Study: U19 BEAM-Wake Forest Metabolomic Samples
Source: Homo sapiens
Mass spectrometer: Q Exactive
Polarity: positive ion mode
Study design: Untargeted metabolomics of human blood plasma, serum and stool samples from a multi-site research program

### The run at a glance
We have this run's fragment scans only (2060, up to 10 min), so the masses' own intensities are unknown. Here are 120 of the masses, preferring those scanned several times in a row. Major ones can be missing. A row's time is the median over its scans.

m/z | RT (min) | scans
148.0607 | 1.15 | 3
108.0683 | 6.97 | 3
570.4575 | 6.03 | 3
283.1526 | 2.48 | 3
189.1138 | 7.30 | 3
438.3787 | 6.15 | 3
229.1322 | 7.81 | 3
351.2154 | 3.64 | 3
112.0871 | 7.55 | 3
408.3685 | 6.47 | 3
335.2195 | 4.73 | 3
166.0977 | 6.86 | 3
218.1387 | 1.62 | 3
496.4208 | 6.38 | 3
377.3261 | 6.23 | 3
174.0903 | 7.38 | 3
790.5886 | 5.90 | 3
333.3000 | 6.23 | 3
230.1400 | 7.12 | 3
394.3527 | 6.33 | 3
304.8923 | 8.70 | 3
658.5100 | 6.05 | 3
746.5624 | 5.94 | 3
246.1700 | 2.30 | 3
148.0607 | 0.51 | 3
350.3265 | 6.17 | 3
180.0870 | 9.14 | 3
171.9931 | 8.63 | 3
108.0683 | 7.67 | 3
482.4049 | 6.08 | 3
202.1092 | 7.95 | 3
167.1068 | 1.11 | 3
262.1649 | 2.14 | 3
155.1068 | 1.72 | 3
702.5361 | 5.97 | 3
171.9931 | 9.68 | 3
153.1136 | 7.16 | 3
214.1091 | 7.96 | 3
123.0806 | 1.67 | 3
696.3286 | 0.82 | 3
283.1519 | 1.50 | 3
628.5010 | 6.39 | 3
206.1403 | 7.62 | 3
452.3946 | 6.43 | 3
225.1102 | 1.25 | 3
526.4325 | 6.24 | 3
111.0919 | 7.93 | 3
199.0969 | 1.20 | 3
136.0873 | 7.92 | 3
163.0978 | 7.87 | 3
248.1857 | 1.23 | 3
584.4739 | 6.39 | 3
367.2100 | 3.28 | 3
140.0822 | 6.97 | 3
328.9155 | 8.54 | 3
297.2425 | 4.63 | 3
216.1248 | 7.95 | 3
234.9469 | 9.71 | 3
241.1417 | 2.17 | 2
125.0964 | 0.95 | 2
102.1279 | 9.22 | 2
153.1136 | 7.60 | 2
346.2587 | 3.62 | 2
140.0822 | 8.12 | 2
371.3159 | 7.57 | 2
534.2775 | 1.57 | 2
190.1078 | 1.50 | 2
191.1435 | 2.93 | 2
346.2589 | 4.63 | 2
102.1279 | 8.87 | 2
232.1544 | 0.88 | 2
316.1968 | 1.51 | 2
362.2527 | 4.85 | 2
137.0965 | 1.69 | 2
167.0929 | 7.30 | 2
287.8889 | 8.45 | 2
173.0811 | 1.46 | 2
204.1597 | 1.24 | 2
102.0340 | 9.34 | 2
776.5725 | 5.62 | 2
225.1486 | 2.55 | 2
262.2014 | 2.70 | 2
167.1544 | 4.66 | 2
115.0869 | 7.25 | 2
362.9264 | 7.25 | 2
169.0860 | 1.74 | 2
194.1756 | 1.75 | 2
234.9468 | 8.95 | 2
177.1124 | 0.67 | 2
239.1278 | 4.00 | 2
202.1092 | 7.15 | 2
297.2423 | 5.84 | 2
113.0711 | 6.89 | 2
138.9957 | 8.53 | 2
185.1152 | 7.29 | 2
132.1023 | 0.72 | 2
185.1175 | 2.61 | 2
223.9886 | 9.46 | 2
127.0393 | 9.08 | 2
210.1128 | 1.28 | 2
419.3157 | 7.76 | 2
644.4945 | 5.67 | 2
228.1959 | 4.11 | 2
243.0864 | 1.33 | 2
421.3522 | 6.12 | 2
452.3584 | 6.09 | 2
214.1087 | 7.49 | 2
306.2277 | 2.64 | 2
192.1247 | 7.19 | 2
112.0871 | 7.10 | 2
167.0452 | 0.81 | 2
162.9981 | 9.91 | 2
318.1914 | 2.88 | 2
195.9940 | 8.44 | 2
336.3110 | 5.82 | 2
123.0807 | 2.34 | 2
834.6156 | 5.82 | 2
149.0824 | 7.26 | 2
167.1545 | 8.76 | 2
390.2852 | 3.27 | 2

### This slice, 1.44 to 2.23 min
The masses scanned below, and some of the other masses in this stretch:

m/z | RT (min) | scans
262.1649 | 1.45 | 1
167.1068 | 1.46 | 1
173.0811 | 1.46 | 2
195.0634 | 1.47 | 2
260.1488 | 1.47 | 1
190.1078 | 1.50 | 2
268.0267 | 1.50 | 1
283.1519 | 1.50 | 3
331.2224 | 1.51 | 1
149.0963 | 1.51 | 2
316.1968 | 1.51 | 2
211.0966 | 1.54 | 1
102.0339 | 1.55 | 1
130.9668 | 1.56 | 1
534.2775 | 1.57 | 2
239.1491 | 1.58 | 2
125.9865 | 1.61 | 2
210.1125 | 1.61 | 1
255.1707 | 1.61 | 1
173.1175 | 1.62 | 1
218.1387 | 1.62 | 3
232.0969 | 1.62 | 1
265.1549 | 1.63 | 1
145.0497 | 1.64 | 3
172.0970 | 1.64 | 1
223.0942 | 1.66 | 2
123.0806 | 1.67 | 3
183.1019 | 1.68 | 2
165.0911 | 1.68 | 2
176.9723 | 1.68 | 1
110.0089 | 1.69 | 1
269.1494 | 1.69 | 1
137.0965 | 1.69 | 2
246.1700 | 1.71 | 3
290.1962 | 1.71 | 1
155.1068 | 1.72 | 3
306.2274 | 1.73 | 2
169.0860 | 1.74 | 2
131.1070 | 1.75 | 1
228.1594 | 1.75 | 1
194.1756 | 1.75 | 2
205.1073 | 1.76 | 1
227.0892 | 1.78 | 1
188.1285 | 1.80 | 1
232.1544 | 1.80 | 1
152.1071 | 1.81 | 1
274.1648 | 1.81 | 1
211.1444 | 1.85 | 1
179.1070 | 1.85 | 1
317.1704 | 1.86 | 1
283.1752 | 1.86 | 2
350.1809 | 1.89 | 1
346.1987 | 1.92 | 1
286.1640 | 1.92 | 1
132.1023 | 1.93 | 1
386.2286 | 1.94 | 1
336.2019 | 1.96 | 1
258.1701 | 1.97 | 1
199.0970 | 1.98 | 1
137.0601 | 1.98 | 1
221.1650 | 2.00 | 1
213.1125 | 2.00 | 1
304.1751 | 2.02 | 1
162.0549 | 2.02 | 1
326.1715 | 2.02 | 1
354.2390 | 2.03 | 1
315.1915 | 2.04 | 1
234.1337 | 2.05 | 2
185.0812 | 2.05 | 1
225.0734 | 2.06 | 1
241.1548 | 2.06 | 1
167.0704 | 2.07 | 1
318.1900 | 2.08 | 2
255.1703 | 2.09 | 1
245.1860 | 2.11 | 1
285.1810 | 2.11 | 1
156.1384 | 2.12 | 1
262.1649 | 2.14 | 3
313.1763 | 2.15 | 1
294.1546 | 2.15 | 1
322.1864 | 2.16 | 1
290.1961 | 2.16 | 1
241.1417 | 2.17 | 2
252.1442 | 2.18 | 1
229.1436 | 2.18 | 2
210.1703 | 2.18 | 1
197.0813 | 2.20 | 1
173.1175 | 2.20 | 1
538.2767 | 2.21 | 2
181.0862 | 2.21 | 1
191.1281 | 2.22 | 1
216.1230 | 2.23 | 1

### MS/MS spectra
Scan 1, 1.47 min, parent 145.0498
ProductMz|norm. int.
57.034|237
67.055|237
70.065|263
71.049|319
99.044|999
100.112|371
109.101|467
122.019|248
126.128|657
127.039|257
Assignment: Mass differences fit H2O to 127.039, CH2O2 to 99.044, C2H2O3 to 71.049. By mass alone: 127.039 C6H7O3+, 99.044 C5H7O2+, 71.049 C4H7O+, 67.055 C5H7+, 57.034 C3H5O+.

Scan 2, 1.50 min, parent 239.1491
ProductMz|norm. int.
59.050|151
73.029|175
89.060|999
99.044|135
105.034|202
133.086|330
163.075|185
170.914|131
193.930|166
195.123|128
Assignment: Tentative composition C10H23O6+. Confidence 0.71.
Peak assignments:
m/z 59.050 C3H7O+ (loss of C7H16O5)
m/z 73.029 C3H5O2+
m/z 89.060 C4H9O2+ (loss of C6H14O4)
m/z 99.044 C5H7O2+
m/z 105.034 C7H5O+
m/z 133.086 C6H13O3+ (loss of C4H10O3)
m/z 195.123 C8H19O5+ (loss of C2H4O)
Ranked candidates for C10H22O6 [M+H]+:
pentaethylene glycol, OCCOCCOCCOCCOCCO: 43%
none of these: 57%

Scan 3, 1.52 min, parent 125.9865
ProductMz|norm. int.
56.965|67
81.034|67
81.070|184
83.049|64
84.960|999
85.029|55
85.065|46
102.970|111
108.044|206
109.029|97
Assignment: Likely calcium adduct ion: CaC3H4NO2+. Confidence 0.65.

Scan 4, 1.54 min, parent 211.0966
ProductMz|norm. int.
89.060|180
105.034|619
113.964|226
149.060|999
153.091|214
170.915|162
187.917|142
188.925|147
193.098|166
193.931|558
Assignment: Ion C11H15O4+, likely [M+H]+ of C11H14O4; structure open. Confidence 0.83.
Peak assignments:
m/z 89.060 C4H9O2+ (loss of C7H6O2)
m/z 105.034 C7H5O+ (loss of C4H10O3)
m/z 149.060 C9H9O2+ (loss of C2H6O2)
m/z 153.091 C9H13O2+ (loss of C2H2O2)
Ranked candidates for C11H14O4 [M+H]+:
2-(2-Hydroxyethoxy)ethyl benzoate, O=C(OCCOCCO)c1ccccc1: 31%
COc1cc(=O)oc(C)c1C=CC(C)O: 3%
none of these: 66%

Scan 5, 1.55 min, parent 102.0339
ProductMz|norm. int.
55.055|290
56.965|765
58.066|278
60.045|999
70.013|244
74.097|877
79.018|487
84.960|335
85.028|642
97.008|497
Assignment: No annotation.

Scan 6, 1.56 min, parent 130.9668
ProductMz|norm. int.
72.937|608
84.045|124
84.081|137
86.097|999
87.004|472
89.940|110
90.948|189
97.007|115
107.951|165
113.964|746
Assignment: Likely iron adduct ion: FeC2H5NO2+. A better scan would help confirm this. Confidence 0.95.

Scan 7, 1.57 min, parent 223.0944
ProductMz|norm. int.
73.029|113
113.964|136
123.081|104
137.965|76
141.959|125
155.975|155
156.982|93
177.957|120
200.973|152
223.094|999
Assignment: Tentative composition C10H16NaO4+.

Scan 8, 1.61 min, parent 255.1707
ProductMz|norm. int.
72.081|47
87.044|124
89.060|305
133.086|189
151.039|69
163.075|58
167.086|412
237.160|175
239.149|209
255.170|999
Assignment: Tentative composition C13H23N2O3+. A better scan would help confirm this. Confidence 0.80.
Peak assignments:
m/z 72.081 C4H10N+ (loss of C9H13NO3)
m/z 87.044 C4H7O2+ (loss of C9H16N2O)
m/z 163.075 C10H11O2+
m/z 237.160 C13H21N2O2+ (loss of H2O)
m/z 255.170 precursor

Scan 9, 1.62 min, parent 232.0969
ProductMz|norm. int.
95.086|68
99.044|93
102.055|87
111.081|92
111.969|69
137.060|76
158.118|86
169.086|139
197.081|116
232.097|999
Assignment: Tentative composition C13H14NO3+. A better scan would help confirm this. Confidence 0.77.
Peak assignments:
m/z 95.086 C7H11+ (loss of C6H3NO3)
m/z 99.044 C5H7O2+ (loss of C8H7NO)
m/z 102.055 C4H8NO2+ (loss of C9H6O)
m/z 111.081 C7H11O+ (loss of C6H3NO2)
m/z 137.060 C8H9O2+ (loss of C5H5NO)
m/z 232.097 precursor

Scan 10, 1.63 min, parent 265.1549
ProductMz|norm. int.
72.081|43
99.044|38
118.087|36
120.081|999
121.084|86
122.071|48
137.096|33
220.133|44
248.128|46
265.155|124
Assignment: [M+H]+ of C14H20N2O3; probably Phenylalanylvaline, CC(C)C(NC(=O)C(N)Cc1ccccc1)C(=O)O or a near isomer. Confidence 0.86.
Peak assignments:
m/z 72.081 C4H10N+ (loss of C10H11NO3)
m/z 120.081 C8H10N+ (loss of C6H11NO3)
m/z 220.133 C13H18NO2+ (loss of CH3NO)
m/z 248.128 C14H18NO3+ (loss of NH3)
m/z 265.155 precursor

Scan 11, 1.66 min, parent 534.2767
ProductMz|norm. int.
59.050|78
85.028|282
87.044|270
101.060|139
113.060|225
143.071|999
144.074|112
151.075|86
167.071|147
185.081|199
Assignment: Tentative composition C21H44NO14+. Confidence 0.66.
Peak assignments:
m/z 59.050 C3H7O+
m/z 85.028 C4H5O2+
m/z 87.044 C4H7O2+
m/z 101.060 C5H9O2+
m/z 113.060 C6H9O2+
m/z 143.071 C7H11O3+
m/z 151.075 C9H11O2+
m/z 167.071 C9H11O3+
m/z 185.081 C9H13O4+

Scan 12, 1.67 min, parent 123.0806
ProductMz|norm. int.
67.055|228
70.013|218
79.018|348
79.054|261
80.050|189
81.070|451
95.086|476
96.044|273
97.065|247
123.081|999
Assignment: Ion C8H11O+, likely [M+H]+ of C8H10O; structure open. Confidence 0.82.
Peak assignments:
m/z 67.055 C5H7+ (loss of C3H4O)
m/z 79.018 C5H3O+ (loss of C3H8)
m/z 79.054 C6H7+ (loss of C2H4O)
m/z 81.070 C6H9+ (loss of C2H2O)
m/z 95.086 C7H11+ (loss of CO)
m/z 97.065 C6H9O+ (loss of C2H2)
m/z 123.081 precursor

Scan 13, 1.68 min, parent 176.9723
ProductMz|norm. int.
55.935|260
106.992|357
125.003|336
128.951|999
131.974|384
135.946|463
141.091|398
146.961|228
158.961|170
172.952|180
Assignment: Likely inorganic or metal-containing ion. Confidence 0.80.

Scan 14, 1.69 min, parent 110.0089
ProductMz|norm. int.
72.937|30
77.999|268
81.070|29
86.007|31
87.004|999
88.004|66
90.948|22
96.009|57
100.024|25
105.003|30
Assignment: Likely magnesium adduct ion: MgC3H4NO2+. Confidence 0.94.

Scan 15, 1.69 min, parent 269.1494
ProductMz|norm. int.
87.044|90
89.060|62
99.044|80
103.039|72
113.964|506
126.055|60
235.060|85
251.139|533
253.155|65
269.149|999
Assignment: Tentative composition C13H21N2O4+. Confidence 0.61.
Peak assignments:
m/z 87.044 C4H7O2+ (loss of C9H14N2O2)
m/z 89.060 C4H9O2+ (loss of C9H12N2O2)
m/z 99.044 C5H7O2+ (loss of C8H14N2O2)
m/z 103.039 C4H7O3+ (loss of C9H14N2O)
m/z 126.055 C6H8NO2+ (loss of C7H13NO2)
m/z 251.139 C13H19N2O3+ (loss of H2O)
m/z 269.149 precursor

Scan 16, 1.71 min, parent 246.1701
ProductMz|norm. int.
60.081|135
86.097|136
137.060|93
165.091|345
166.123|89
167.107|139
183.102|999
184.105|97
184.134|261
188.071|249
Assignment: Composition C12H24NO4+; not identified further. Confidence 0.99.
Peak assignments:
m/z 165.091 C10H13O2+
m/z 166.123 C10H16NO+
m/z 167.107 C10H15O2+
m/z 183.102 C10H15O3+
m/z 184.134 C10H18NO2+ (loss of C2H6O2)

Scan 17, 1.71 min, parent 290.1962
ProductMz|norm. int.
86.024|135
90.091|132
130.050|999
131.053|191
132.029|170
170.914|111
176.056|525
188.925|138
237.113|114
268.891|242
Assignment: A weak lead: CAR 7:0;O, C14H27NO5, [M+H]+. A better scan would help confirm this. Confidence 0.59.
Peak assignments:
m/z 86.024 C3H4NO2+
m/z 90.091 C4H12NO+
m/z 130.050 C5H8NO3+ (loss of C9H20O2)
m/z 132.029 C4H6NO4+ (loss of C10H22O)
m/z 176.056 C6H10NO5+ (loss of C8H18)

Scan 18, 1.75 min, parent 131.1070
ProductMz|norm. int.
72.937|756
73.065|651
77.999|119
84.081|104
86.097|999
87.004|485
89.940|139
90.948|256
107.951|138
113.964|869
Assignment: By mass alone: 86.097 C5H12N+, 84.081 C5H10N+, 73.065 C4H9O+. Often a marker: 86.097 (leucine or isoleucine immonium); isomers are possible.

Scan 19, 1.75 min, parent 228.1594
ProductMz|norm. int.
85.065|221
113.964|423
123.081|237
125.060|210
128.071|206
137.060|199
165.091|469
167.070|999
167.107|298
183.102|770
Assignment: Composition C12H22NO3+; not identified further. Confidence 0.93.
Peak assignments:
m/z 85.065 C5H9O+ (loss of C7H13NO2)
m/z 123.081 C8H11O+ (loss of C4H11NO2)
m/z 125.060 C7H9O2+ (loss of C5H13NO)
m/z 165.091 C10H13O2+
m/z 167.107 C10H15O2+ (loss of C2H7NO)
m/z 183.102 C10H15O3+ (loss of C2H7N)

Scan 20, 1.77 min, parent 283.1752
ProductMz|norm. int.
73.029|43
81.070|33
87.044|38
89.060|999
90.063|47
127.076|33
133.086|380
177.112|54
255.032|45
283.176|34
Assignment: [M+H]+ of C12H26O7. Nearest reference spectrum Hexaethylene glycol, OCCOCCOCCOCCOCCOCCO; the fit is partial, so an isomer is as likely.
Peak assignments:
m/z 87.044 C4H7O2+
m/z 89.060 C4H9O2+ (loss of C8H18O5)
m/z 133.086 C6H13O3+ (loss of C6H14O4)
m/z 177.112 C8H17O4+ (loss of C4H10O3)
m/z 283.176 precursor

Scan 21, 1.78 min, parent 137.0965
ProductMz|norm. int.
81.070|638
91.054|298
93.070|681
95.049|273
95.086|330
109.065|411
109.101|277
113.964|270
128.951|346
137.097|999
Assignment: Composition C9H13O+; not identified further. Confidence 1.00.
Peak assignments:
m/z 81.070 C6H9+ (loss of C3H4O)
m/z 91.054 C7H7+ (loss of C2H6O)
m/z 93.070 C7H9+ (loss of C2H4O)
m/z 95.049 C6H7O+ (loss of C3H6)
m/z 95.086 C7H11+ (loss of C2H2O)
m/z 109.065 C7H9O+ (loss of C2H4)
m/z 109.101 C8H13+ (loss of CO)
m/z 137.097 precursor

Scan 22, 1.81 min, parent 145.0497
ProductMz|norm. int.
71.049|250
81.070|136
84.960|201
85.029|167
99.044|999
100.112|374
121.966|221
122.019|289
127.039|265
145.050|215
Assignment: Composition C6H9O4+; not identified further. Confidence 1.00.
Peak assignments:
m/z 71.049 C4H7O+ (loss of C2H2O3)
m/z 85.029 C4H5O2+ (loss of C2H4O2)
m/z 99.044 C5H7O2+ (loss of CH2O2)
m/z 127.039 C6H7O3+ (loss of H2O)
m/z 145.050 precursor

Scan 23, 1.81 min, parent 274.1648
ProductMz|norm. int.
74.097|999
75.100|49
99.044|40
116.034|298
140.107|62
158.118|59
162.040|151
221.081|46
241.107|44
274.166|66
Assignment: Composition C13H24NO5+; not identified further. Confidence 0.94.
Peak assignments:
m/z 74.097 C4H12N+
m/z 99.044 C5H7O2+ (loss of C8H17NO3)
m/z 116.034 C4H6NO3+ (loss of C9H18O2)
m/z 140.107 C8H14NO+ (loss of C5H10O4)
m/z 158.118 C8H16NO2+ (loss of C5H8O3)
m/z 162.040 C5H8NO5+ (loss of C8H16)
m/z 274.166 precursor

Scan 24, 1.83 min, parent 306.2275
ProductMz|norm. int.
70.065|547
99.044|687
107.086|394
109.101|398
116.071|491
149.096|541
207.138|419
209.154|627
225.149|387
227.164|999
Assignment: Composition C15H32NO5+; not identified further. Confidence 0.94.
Peak assignments:
m/z 99.044 C5H7O2+
m/z 107.086 C8H11+
m/z 109.101 C8H13+
m/z 149.096 C10H13O+
m/z 207.138 C13H19O2+
m/z 209.154 C13H21O2+
m/z 225.149 C13H21O3+
m/z 227.164 C13H23O3+

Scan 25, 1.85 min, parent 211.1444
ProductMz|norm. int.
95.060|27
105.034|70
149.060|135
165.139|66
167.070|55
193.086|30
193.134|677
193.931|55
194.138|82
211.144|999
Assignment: Composition C11H19N2O2+; not identified further. Confidence 0.94.
Peak assignments:
m/z 105.034 C7H5O+
m/z 165.139 C10H17N2+ (loss of CH2O2)
m/z 193.134 C11H17N2O+ (loss of H2O)
m/z 211.144 precursor

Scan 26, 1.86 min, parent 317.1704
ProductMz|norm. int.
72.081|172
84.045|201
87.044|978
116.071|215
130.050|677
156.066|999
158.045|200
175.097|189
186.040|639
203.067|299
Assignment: Ion C14H25N2O6+, likely [M+H]+ of C14H24N2O6; structure open. Confidence 0.91.
Peak assignments:
m/z 72.081 C4H10N+
m/z 84.045 C4H6NO+
m/z 87.044 C4H7O2+
m/z 116.071 C5H10NO2+
m/z 130.050 C5H8NO3+ (loss of C9H17NO3)
m/z 156.066 C7H10NO3+ (loss of C7H15NO3)
m/z 158.045 C6H8NO4+ (loss of C8H17NO2)
m/z 175.097 C8H15O4+ (loss of C6H10N2O2)
m/z 186.040 C7H8NO5+ (loss of C7H17NO)
m/z 203.067 C7H11N2O5+ (loss of C7H14O)

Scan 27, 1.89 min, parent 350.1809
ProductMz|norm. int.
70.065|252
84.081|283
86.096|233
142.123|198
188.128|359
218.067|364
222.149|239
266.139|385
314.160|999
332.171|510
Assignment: Composition C15H28NO8+; not identified further. Confidence 1.00.
Peak assignments:
m/z 70.065 C4H8N+
m/z 84.081 C5H10N+
m/z 86.096 C5H12N+
m/z 142.123 C8H16NO+
m/z 188.128 C9H18NO3+ (loss of C6H10O5)
m/z 218.067 C8H12NO6+ (loss of C7H16O2)
m/z 222.149 C13H20NO2+
m/z 266.139 C14H20NO4+
m/z 314.160 C15H24NO6+ (loss of 2 H2O)
m/z 332.171 C15H26NO7+ (loss of H2O)

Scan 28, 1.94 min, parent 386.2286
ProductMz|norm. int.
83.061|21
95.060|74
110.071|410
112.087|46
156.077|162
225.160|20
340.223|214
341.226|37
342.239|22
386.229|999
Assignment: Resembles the [M+H]+ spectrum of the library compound (CCCCCC(C)NC(Cc1cnc[nH]1)C(=O)O, m/z 254.1863); the precursor differs by +C5H8O4. (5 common, 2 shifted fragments) That gives C18H31N3O6 ([M+H]+). The link is tentative.
Peak assignments:
m/z 83.061 C4H7N2+
m/z 95.060 C5H7N2+
m/z 110.071 C5H8N3+
m/z 112.087 C5H10N3+
m/z 156.077 C6H10N3O2+
m/z 340.223 C17H30N3O4+ (loss of CH2O2)
m/z 342.239 C17H32N3O4+ (loss of CO2)
m/z 386.229 precursor

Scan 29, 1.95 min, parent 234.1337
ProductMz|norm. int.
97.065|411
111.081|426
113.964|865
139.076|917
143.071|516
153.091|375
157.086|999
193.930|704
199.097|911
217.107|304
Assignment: Ion C10H20NO5+, likely [M+NH4]+ of C10H16O5; structure open. Confidence 0.98.
Peak assignments:
m/z 97.065 C6H9O+ (loss of C4H11NO4)
m/z 111.081 C7H11O+ (loss of C3H9NO4)
m/z 139.076 C8H11O2+
m/z 143.071 C7H11O3+ (loss of C3H9NO2)
m/z 153.091 C9H13O2+
m/z 157.086 C8H13O3+ (loss of C2H7NO2)
m/z 199.097 C10H15O4+ (loss of H2O + NH3)
m/z 217.107 C10H17O5+ (loss of NH3)

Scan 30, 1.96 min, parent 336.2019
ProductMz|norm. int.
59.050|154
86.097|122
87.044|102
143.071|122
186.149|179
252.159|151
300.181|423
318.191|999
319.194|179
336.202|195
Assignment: Ion C15H30NO7+, likely [M+H]+ of C15H29NO7; structure open. Confidence 0.94.
Peak assignments:
m/z 59.050 C3H7O+
m/z 86.097 C5H12N+
m/z 87.044 C4H7O2+
m/z 143.071 C7H11O3+ (loss of C8H19NO4)
m/z 186.149 C10H20NO2+ (loss of C5H10O5)
m/z 300.181 C15H26NO5+ (loss of 2 H2O)
m/z 318.191 C15H28NO6+ (loss of H2O)
m/z 336.202 precursor

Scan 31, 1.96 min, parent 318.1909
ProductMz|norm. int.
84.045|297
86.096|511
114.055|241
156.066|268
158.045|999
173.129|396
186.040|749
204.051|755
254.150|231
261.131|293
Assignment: Composition C15H28NO6+; not identified further. This ion alone may not settle the call. Confidence 0.97.
Peak assignments:
m/z 84.045 C4H6NO+
m/z 86.096 C5H12N+
m/z 114.055 C5H8NO2+
m/z 156.066 C7H10NO3+ (loss of C8H18O3)
m/z 158.045 C6H8NO4+ (loss of C9H20O2)
m/z 204.051 C7H10NO6+ (loss of C8H18)

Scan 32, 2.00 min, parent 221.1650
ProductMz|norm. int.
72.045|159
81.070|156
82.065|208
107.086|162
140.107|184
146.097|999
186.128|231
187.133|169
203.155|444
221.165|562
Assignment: Ion C13H21N2O+, likely [M+H]+ of C13H20N2O; structure open. Confidence 0.83.
Peak assignments:
m/z 72.045 C3H6NO+ (loss of C10H15N)
m/z 81.070 C6H9+ (loss of C7H12N2O)
m/z 82.065 C5H8N+ (loss of C8H13NO)
m/z 107.086 C8H11+ (loss of C5H10N2O)
m/z 140.107 C8H14NO+ (loss of C5H7N)
m/z 146.097 C10H12N+ (loss of C3H9NO)
m/z 186.128 C13H16N+ (loss of H2O + NH3)
m/z 203.155 C13H19N2+ (loss of H2O)
m/z 221.165 precursor

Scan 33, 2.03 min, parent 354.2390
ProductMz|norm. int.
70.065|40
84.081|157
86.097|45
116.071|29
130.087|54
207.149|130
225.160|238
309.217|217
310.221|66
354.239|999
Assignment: Composition C18H32N3O4+; not identified further. Confidence 0.98.
Peak assignments:
m/z 70.065 C4H8N+
m/z 84.081 C5H10N+
m/z 86.097 C5H12N+
m/z 116.071 C5H10NO2+
m/z 130.087 C6H12NO2+
m/z 207.149 C12H19N2O+ (loss of C6H13NO3)
m/z 225.160 C12H21N2O2+ (loss of C6H11NO2)
m/z 309.217 C17H29N2O3+ (loss of CH3NO)
m/z 354.239 precursor

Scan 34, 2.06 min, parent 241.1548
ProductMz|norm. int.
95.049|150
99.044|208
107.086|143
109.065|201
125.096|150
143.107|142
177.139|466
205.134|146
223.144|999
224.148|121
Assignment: Ion C12H21N2O3+, likely [M+H]+ of C12H20N2O3; structure open. Confidence 0.84.
Peak assignments:
m/z 95.049 C6H7O+ (loss of C6H14N2O2)
m/z 99.044 C5H7O2+ (loss of C7H14N2O)
m/z 107.086 C8H11+ (loss of C4H10N2O3)
m/z 109.065 C7H9O+ (loss of C5H12N2O2)
m/z 125.096 C8H13O+ (loss of C4H8N2O2)
m/z 143.107 C8H15O2+ (loss of C4H6N2O)
m/z 177.139 C11H17N2+ (loss of CH2O2 + H2O)
m/z 205.134 C12H17N2O+ (loss of 2 H2O)
m/z 223.144 C12H19N2O2+ (loss of H2O)

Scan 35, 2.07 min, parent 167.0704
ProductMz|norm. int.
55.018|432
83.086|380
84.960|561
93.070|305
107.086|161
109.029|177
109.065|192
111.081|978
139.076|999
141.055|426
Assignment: Composition C9H11O3+; not identified further. Confidence 1.00.
Peak assignments:
m/z 55.018 C3H3O+ (loss of C6H8O2)
m/z 83.086 C6H11+ (loss of C3O3)
m/z 93.070 C7H9+ (loss of C2H2O3)
m/z 109.029 C6H5O2+ (loss of C3H6O)
m/z 109.065 C7H9O+ (loss of C2H2O2)
m/z 111.081 C7H11O+ (loss of C2O2)
m/z 139.076 C8H11O2+ (loss of CO)
m/z 141.055 C7H9O3+ (loss of C2H2)

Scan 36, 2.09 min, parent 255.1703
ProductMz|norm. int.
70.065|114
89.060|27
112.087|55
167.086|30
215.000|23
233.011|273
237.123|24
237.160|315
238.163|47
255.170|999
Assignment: Composition C13H23N2O3+; not identified further. Confidence 0.97.
Peak assignments:
m/z 70.065 C4H8N+ (loss of C9H15NO3)
m/z 237.160 C13H21N2O2+ (loss of H2O)
m/z 255.170 precursor

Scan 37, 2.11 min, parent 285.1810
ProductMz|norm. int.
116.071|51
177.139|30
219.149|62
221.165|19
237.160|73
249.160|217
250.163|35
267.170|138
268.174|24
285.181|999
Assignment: Ion C14H25N2O4+, likely [M+H]+ of C14H24N2O4; structure open. Confidence 0.91.
Peak assignments:
m/z 116.071 C5H10NO2+ (loss of C9H15NO2)
m/z 177.139 C11H17N2+ (loss of C3H8O4)
m/z 219.149 C13H19N2O+
m/z 221.165 C13H21N2O+ (loss of CH2O2 + H2O)
m/z 237.160 C13H21N2O2+ (loss of CH4O2)
m/z 249.160 C14H21N2O2+ (loss of 2 H2O)
m/z 267.170 C14H23N2O3+ (loss of H2O)
m/z 285.181 precursor
Ranked candidates for C14H24N2O4 [M+H]+:
CC(C)(C)CCc1cn2c(n1)C(O)C(O)C(O)C2CO: 16%
CCCCCCc1cnc(C(O)C(O)C(O)CO)cn1 (in silico): 3%
none of these: 81%

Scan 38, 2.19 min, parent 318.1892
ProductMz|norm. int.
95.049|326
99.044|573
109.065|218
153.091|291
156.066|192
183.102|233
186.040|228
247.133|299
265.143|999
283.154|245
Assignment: By mass alone: 109.065 C7H9O+, 99.044 C5H7O2+, 95.049 C6H7O+.

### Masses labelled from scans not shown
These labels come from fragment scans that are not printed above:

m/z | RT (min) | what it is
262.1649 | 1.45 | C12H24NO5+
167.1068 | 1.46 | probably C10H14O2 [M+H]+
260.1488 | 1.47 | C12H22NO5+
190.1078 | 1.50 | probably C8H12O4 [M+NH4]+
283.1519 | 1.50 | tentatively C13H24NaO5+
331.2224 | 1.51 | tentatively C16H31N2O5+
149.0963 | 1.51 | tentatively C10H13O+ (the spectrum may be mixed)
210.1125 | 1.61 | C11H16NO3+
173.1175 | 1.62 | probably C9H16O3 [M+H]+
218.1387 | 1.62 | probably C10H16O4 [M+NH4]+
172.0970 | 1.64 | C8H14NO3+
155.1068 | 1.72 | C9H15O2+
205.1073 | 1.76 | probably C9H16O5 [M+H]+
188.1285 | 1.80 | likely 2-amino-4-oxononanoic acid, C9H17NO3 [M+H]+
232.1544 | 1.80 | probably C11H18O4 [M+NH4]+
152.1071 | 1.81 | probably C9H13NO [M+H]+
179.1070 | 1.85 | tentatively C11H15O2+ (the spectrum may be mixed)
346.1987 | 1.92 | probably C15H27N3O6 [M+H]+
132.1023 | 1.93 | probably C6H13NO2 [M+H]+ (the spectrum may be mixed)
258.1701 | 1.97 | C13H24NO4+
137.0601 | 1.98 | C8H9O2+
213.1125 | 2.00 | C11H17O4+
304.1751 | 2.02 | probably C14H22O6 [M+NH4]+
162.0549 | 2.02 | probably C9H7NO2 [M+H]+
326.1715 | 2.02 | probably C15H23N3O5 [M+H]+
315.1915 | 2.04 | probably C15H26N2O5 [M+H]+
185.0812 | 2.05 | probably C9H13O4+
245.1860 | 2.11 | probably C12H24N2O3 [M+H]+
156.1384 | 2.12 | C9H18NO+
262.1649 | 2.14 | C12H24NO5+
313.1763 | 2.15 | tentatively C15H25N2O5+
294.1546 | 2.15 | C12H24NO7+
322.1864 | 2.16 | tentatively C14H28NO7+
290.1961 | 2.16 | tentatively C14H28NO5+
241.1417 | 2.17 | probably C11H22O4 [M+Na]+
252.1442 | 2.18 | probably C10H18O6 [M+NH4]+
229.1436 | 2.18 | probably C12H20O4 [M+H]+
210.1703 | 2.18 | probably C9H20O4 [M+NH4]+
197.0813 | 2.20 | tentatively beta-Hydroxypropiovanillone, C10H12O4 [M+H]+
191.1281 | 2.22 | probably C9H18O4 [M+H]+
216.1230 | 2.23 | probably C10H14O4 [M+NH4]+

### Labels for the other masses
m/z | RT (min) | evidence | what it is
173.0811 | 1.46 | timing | probably [M+H]+ of the molecule that gives 190.1078 (C8H12O4)
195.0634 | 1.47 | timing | probably [M+Na]+ of the molecule that gives 190.1078 (C8H12O4)
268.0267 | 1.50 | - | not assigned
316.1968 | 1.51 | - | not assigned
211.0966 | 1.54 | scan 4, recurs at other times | probably C11H14O4 [M+H]+ (perhaps background, or a peak's tail)
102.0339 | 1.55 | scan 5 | not assigned
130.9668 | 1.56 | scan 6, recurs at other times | probably an iron adduct ion (perhaps background, or a peak's tail)
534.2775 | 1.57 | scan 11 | tentatively C21H44NO14+
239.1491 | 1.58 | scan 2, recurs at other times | tentatively C10H23O6+ (perhaps background, or a peak's tail)
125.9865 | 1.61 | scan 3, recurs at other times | probably a calcium adduct ion (perhaps background, or a peak's tail)
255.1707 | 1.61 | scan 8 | tentatively C13H23N2O3+
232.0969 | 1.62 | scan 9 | tentatively C13H14NO3+
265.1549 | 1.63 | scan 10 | likely Phenylalanylvaline or an isomer, C14H20N2O3 [M+H]+
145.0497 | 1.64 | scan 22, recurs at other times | C6H9O4+ (perhaps background, or a peak's tail)
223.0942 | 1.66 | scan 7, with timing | probably [M+Na]+ of the molecule that gives 218.1387 (C10H16O4)
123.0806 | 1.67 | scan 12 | probably C8H10O [M+H]+
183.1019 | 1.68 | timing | probably [M+H-H2O]+ of the molecule that gives 218.1387 (C10H16O4)
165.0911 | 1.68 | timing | probably [M+H-2H2O]+ of the molecule that gives 218.1387 (C10H16O4)
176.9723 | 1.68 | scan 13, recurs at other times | probably an inorganic or metal-containing ion (perhaps background, or a peak's tail)
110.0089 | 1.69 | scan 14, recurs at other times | probably a magnesium adduct ion (perhaps background, or a peak's tail)
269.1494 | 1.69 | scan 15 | tentatively C13H21N2O4+
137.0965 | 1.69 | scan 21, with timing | probably [M+H-2H2O]+ of the molecule that gives 173.1175 (C9H16O3)
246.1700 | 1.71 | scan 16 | C12H24NO4+
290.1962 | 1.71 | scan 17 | tentatively CAR 7:0;O, C14H27NO5 [M+H]+
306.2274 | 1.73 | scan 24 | C15H32NO5+
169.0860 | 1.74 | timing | probably [M+H-2H2O]+ of the molecule that gives 205.1073 (C9H16O5)
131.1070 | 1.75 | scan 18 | not assigned
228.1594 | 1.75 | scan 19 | C12H22NO3+
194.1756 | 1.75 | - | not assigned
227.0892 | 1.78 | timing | probably [M+Na]+ of the molecule that gives 205.1073 (C9H16O5)
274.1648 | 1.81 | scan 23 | C13H24NO5+
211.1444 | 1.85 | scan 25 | C11H19N2O2+
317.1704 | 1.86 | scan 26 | probably C14H24N2O6 [M+H]+
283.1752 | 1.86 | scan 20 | tentatively Hexaethylene glycol or an isomer, C12H26O7 [M+H]+, usually a lab contaminant
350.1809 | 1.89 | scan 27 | C15H28NO8+
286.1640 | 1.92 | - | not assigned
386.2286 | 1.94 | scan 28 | probably C18H31N3O6 [M+H]+
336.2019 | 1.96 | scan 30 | probably C15H29NO7 [M+H]+
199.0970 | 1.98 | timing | probably [M+H-H2O]+ of the molecule that gives 234.1337 (C10H16O5)
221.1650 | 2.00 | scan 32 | probably C13H20N2O [M+H]+
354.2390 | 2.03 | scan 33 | C18H32N3O4+
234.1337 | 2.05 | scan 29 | probably C10H16O5 [M+NH4]+
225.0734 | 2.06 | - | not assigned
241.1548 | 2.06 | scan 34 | probably C12H20N2O3 [M+H]+
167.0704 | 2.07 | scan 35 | C9H11O3+
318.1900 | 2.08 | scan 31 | probably C15H28NO6+
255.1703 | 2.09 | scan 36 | C13H23N2O3+
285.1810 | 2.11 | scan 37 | probably C14H24N2O4 [M+H]+
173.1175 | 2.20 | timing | probably [M+H-H2O]+ of the molecule that gives 191.1281 (C9H18O4)
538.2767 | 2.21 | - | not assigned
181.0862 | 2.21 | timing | probably [M+H-H2O]+ of the molecule that gives 216.1230 (C10H14O4)

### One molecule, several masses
- At 1.50 min, 3 masses probably come from one molecule, C8H12O4: 190.1078 [M+NH4]+, 173.0811 [M+H]+ and 195.0634 [M+Na]+.
- At 1.62 min, 2 masses probably come from one molecule, C9H16O3: 173.1175 [M+H]+ and 137.0965 [M+H-2H2O]+.
- At 1.62 min, 4 masses probably come from one molecule, C10H16O4: 218.1387 [M+NH4]+, 223.0942 [M+Na]+, 183.1019 [M+H-H2O]+ and 165.0911 [M+H-2H2O]+.
- At 1.76 min, 3 masses probably come from one molecule, C9H16O5: 205.1073 [M+H]+, 227.0892 [M+Na]+ and 169.0860 [M+H-2H2O]+.
- At 2.05 min, 2 masses probably come from one molecule, C10H16O5: 234.1337 [M+NH4]+ and 199.0970 [M+H-H2O]+.
- At 2.22 min, 2 masses probably come from one molecule, C9H18O4: 191.1281 [M+H]+ and 173.1175 [M+H-H2O]+.
- At 2.23 min, 2 masses probably come from one molecule, C10H14O4: 216.1230 [M+NH4]+ and 181.0862 [M+H-H2O]+.